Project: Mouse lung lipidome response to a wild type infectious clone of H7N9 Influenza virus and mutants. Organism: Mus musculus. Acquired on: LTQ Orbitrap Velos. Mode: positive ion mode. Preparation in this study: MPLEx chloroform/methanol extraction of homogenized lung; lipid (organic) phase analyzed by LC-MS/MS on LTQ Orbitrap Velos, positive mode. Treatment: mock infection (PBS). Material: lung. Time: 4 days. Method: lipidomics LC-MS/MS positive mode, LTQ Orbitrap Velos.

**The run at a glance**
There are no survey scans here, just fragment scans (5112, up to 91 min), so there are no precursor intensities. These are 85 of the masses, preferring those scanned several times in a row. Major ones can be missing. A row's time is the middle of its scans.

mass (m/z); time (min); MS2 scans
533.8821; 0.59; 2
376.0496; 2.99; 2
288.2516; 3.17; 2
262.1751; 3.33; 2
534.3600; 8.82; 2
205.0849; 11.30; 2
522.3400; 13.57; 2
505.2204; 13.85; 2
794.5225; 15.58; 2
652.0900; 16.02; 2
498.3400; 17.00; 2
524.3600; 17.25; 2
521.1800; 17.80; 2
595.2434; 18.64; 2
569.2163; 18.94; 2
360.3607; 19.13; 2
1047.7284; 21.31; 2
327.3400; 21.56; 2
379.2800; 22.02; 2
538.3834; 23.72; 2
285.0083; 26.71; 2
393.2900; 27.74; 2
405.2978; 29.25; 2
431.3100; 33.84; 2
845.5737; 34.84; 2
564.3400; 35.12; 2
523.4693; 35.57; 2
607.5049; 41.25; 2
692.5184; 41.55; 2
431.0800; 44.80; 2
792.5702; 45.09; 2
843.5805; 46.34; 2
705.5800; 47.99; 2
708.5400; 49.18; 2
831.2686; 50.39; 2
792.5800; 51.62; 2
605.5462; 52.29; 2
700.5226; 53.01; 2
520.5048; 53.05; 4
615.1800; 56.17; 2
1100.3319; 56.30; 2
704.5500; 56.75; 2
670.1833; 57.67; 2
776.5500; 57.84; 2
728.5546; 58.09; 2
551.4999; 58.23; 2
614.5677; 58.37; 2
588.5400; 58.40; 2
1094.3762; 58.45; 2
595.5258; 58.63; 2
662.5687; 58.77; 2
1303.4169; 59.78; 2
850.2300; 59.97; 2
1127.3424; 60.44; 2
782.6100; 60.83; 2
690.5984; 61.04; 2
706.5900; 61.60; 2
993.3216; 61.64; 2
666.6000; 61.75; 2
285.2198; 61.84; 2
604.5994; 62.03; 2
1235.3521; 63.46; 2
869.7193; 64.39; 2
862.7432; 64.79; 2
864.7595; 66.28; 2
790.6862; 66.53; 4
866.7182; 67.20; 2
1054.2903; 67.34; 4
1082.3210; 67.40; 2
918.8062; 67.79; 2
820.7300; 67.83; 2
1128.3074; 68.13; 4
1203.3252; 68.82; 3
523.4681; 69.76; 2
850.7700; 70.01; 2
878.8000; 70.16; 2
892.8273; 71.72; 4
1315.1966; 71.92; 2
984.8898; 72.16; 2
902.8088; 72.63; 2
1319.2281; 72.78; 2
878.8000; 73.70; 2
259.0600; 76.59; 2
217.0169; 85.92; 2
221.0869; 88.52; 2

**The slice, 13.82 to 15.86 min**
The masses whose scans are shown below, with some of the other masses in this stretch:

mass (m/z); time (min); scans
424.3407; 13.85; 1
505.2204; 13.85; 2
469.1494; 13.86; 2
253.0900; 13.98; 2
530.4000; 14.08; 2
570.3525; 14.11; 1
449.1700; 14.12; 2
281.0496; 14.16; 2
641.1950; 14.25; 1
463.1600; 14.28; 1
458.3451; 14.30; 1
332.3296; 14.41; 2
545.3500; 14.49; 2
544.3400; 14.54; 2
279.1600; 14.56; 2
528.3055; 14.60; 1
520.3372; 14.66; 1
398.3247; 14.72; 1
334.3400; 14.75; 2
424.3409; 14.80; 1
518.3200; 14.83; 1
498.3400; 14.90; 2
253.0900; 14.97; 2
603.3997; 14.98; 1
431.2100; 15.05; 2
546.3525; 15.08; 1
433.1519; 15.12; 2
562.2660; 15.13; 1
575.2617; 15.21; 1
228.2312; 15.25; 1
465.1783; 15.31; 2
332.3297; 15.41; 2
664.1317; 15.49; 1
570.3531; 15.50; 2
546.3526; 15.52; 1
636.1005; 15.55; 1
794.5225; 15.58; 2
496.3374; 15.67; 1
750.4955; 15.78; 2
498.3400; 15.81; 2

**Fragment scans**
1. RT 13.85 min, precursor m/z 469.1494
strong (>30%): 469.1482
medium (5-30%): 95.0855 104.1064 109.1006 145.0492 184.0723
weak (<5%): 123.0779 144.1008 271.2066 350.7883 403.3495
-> Small ions: 109.1006 C8H13+, 104.1064 C5H14NO+, 95.0855 C7H11+.

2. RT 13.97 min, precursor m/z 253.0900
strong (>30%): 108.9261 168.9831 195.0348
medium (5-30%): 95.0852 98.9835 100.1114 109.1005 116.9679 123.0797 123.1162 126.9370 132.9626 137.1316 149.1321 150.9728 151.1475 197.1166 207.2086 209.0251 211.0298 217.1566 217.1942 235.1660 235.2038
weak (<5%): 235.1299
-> Small ions: 149.1321 C11H17+, 123.1162 C9H15+, 109.1005 C8H13+, 95.0852 C7H11+.

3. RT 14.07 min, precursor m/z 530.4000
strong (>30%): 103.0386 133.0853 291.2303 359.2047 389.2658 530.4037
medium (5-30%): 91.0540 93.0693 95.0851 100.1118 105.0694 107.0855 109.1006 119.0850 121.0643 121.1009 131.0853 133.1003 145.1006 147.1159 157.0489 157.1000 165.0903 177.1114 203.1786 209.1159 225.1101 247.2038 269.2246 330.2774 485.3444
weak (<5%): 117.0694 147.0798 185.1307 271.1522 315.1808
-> Ion C29H56NO7+, likely [M+NH4]+ of C29H52O7; structure open.
Fragment ions: 530.4037 C29H56NO7+ (precursor); 485.3444 C27H49O7+ loss of C2H7N; 359.2047 C18H31O7+; 291.2303 C19H31O2+; 271.1522 C14H23O5+; 269.2246 C20H29+; 247.2038 C17H27O+; 225.1101 C12H17O4+; 209.1159 C12H17O3+; 203.1786 C15H23+; 185.1307 C14H17+; 165.0903 C10H13O2+; 157.1000 C12H13+; 157.0489 C7H9O4+; 147.1159 C11H15+; 147.0798 C10H11O+; 145.1006 C11H13+; 133.1003 C10H13+; 131.0853 C10H11+; 121.1009 C9H13+; 121.0643 C8H9O+; 119.0850 C9H11+; 117.0694 C9H9+; 109.1006 C8H13+; 107.0855 C8H11+; 105.0694 C8H9+; 103.0386 C4H7O3+; 95.0851 C7H11+; 93.0693 C7H9+; 91.0540 C7H7+
Ranked candidates for C29H52O7 [M+NH4]+: 7% CCCCCCCCCc1ccc(OCCOCCOCCOCCOCCOCCOCC)cc1; 3% CCCCCCCCCCCc1ccc(OCCOCCOCCOCCOCCOCCO)cc1 (in silico); 3% CC(C)OCCOCCOCCOCCOCCOCCOc1ccc(C(C)(C)CC(C)(C)C)cc1 (in silico); 87% something else

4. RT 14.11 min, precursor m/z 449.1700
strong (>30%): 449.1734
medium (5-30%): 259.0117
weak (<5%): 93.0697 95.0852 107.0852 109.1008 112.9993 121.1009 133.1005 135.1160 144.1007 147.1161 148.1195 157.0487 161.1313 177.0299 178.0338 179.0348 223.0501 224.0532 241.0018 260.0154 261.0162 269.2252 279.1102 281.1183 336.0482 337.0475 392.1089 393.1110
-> Small ions: 161.1313 C12H17+, 147.1161 C11H15+, 135.1160 C10H15+, 133.1005 C10H13+, 121.1009 C9H13+, 109.1008 C8H13+, 107.0852 C8H11+, 95.0852 C7H11+, 93.0697 C7H9+.

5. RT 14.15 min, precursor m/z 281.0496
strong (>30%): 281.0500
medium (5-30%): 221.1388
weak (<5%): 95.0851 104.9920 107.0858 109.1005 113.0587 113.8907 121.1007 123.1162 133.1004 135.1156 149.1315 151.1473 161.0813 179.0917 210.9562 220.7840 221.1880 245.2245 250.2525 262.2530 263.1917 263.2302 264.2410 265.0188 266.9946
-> Small ions: 107.0858 C8H11+.

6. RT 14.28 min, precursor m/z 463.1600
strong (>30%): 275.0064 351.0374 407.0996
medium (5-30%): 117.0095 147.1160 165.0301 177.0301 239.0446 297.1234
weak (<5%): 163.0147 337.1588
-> Mass differences fit C4H8 to 407.0996. Small ions: 147.1160 C11H15+. Candidate ion formulas, none certain: C22H28N2O7P+ 0.21.

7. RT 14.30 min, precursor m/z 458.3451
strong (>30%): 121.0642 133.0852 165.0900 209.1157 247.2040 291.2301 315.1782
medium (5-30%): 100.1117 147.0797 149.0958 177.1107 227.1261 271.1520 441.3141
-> Ion formula C25H48NO6+; adduct and structure open. Class: Benzene and substituted derivatives.
Fragment ions: 315.1782 C16H27O6+; 271.1520 C14H23O5+; 247.2040 C17H27O+; 227.1261 C12H19O4+; 209.1157 C12H17O3+; 165.0900 C10H13O2+; 149.0958 C10H13O+; 147.0797 C10H11O+; 121.0642 C8H9O+

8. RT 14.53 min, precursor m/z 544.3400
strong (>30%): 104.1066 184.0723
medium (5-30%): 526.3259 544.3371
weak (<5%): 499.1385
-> Probably LPC 20:4, C28H50NO7P, as [M+H]+.
Fragment ions: 544.3371 C28H51NO7P+ (precursor); 526.3259 C28H49NO6P+ loss of H2O; 184.0723 C5H15NO4P+; 104.1066 C5H14NO+

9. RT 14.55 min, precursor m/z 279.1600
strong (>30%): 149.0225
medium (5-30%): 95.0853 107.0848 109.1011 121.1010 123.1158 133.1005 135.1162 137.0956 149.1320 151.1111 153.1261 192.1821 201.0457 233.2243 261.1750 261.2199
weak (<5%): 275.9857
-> Small ions: 151.1111 C10H15O+, 149.1320 C11H17+, 137.0956 C9H13O+, 135.1162 C10H15+, 133.1005 C10H13+, 123.1158 C9H15+, 121.1010 C9H13+, 109.1011 C8H13+, 107.0848 C8H11+, 95.0853 C7H11+. Candidate ion formulas, none certain: C13H27O4S+ 0.36.

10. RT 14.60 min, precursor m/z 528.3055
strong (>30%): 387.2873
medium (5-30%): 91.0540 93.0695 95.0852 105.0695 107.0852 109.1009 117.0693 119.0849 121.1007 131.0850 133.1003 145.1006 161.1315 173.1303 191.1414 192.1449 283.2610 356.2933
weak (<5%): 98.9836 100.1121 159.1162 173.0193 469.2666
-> Fragments are those of a lysophosphatidylethanolamine. Mass fits LPE 22:5, C27H46NO7P, as [M+H]+.
Fragment ions: 387.2873 C25H39O3+; 356.2933 C24H38NO+; 283.2610 C18H35O2+; 191.1414 C13H19O+; 173.0193 C3H10O6P+; 161.1315 C12H17+; 159.1162 C12H15+; 145.1006 C11H13+; 133.1003 C10H13+; 131.0850 C10H11+; 121.1007 C9H13+; 119.0849 C9H11+; 117.0693 C9H9+; 109.1009 C8H13+; 107.0852 C8H11+; 105.0695 C8H9+; 100.1121 C6H14N+; 98.9836 H4O4P+; 95.0852 C7H11+; 93.0695 C7H9+; 91.0540 C7H7+

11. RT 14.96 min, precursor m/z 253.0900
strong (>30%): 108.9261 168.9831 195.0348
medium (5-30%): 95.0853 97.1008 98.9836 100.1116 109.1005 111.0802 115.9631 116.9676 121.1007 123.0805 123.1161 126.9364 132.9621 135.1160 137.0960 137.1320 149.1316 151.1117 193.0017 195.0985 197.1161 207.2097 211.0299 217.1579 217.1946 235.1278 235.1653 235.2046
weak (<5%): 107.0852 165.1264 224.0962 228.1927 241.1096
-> Small ions: 151.1117 C10H15O+, 149.1316 C11H17+, 137.0960 C9H13O+, 135.1160 C10H15+, 123.1161 C9H15+, 123.0805 C8H11O+, 121.1007 C9H13+, 111.0802 C7H11O+, 109.1005 C8H13+, 97.1008 C7H13+, 95.0853 C7H11+.

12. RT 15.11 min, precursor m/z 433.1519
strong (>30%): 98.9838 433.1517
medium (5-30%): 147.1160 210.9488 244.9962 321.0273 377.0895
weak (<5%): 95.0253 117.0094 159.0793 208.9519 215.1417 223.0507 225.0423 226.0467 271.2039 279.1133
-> Mass differences fit C4H8 to 377.0895. Small ions: 147.1160 C11H15+.

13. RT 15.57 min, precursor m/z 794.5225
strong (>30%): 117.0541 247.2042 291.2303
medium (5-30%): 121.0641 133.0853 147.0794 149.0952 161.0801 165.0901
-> [M+NH4]+ of C40H72O14; a weak lead is CCCCCCCCCc1ccc(OCCOCCOCCOCCOCCOCCOCCOCCOCCOCCOCCOCC(=O)OC)cc1 or something close to it.
Fragment ions: 291.2303 C19H31O2+; 247.2042 C17H27O+; 165.0901 C10H13O2+; 161.0801 C7H13O4+; 149.0952 C10H13O+; 147.0794 C10H11O+; 133.0853 C6H13O3+; 121.0641 C8H9O+; 117.0541 C5H9O3+
Ranked candidates for C40H72O14 [M+NH4]+: 29% CCCCCCCCCc1ccc(OCCOCCOCCOCCOCCOCCOCCOCCOCCOCCOCCOCC(=O)OC)cc1; 14% CCCCCCCCCc1ccc(OCCOCCOCCOCCOCCOCCOCCOCCOCCOCCOCCOCCC(=O)O)cc1; 57% something else

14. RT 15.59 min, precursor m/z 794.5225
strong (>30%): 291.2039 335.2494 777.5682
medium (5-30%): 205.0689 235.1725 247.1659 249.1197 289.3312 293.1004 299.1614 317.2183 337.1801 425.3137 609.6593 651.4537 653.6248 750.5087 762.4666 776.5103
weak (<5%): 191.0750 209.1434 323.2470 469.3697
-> Ion formula C40H76NO14+; adduct and structure open. A better scan would help confirm this. Much of the strong signal is not assigned to this ion.

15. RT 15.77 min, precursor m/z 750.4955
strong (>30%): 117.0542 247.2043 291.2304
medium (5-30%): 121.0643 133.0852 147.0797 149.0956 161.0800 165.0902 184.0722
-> [M+NH4]+ of C38H68O13; a weak lead is CCCCCCCCCc1ccc(OCCOCCOCCOCCOCCOCCOCCOCCOCCOCCOCC(=O)OC)cc1 or something close to it. Class: Phenol ethers.
Fragment ions: 291.2304 C19H31O2+; 247.2043 C17H27O+; 165.0902 C10H13O2+; 161.0800 C7H13O4+; 149.0956 C10H13O+; 147.0797 C10H11O+; 133.0852 C6H13O3+; 121.0643 C8H9O+; 117.0542 C5H9O3+
Ranked candidates for C38H68O13 [M+NH4]+: 42% CCCCCCCCCc1ccc(OCCOCCOCCOCCOCCOCCOCCOCCOCCOCCOCC(=O)OC)cc1; 5% CCCCCCCCCc1ccc(OCCOCCOCCOCCOCCOCCOCCOCCOCCOCCOCCC(=O)O)cc1; 53% something else

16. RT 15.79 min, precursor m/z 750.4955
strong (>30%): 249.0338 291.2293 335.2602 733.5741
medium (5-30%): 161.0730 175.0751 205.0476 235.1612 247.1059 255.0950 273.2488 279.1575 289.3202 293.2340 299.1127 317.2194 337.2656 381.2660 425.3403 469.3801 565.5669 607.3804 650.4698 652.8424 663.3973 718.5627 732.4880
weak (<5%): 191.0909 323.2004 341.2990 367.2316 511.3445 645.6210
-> Ion formula C38H72NO13+; adduct and structure open. A better scan would help confirm this.

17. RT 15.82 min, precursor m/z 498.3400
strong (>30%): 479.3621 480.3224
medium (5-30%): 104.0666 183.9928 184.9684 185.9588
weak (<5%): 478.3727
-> Tentative composition C27H48NO7+. A better scan would help confirm this.

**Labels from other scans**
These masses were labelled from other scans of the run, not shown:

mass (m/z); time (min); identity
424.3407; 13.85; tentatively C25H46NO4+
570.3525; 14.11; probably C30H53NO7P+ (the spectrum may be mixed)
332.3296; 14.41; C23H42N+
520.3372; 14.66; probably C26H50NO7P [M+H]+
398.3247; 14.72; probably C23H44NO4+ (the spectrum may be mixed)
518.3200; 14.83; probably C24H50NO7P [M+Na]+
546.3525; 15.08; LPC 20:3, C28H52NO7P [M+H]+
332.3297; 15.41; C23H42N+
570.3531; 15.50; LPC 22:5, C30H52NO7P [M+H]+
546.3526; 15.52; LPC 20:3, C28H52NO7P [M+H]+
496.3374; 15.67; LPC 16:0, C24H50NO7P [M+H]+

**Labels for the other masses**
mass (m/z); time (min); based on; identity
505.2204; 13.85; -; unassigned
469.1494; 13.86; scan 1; unassigned
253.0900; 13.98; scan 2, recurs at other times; unassigned (perhaps background, or a peak's tail)
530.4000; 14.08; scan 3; probably C29H52O7 [M+NH4]+
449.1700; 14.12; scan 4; unassigned
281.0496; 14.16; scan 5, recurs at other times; unassigned (perhaps background, or a peak's tail)
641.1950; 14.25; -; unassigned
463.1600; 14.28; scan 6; unassigned
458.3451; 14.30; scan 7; C25H48NO6+
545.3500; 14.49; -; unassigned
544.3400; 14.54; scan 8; likely LPC 20:4, C28H50NO7P [M+H]+
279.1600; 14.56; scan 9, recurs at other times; unassigned (perhaps background, or a peak's tail)
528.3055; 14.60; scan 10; LPE 22:5, C27H46NO7P [M+H]+
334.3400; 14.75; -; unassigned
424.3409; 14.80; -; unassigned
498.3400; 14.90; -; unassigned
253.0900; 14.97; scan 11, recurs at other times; unassigned (perhaps background, or a peak's tail)
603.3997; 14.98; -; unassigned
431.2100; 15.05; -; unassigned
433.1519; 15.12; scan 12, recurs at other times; unassigned (perhaps background, or a peak's tail)
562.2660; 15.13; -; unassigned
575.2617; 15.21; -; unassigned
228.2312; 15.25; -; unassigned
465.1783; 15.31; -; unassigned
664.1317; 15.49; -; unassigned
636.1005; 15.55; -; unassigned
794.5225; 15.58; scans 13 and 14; tentatively CCCCCCCCCc1ccc(OCCOCCOCCOCCOCCOCCOCCOCCOCCOCCOCCOCC(=O)OC)cc1 or an isomer, C40H72O14 [M+NH4]+, usually a lab contaminant
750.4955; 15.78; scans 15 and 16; tentatively CCCCCCCCCc1ccc(OCCOCCOCCOCCOCCOCCOCCOCCOCCOCCOCC(=O)OC)cc1 or an isomer, C38H68O13 [M+NH4]+, usually a lab contaminant
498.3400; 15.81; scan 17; tentatively C27H48NO7+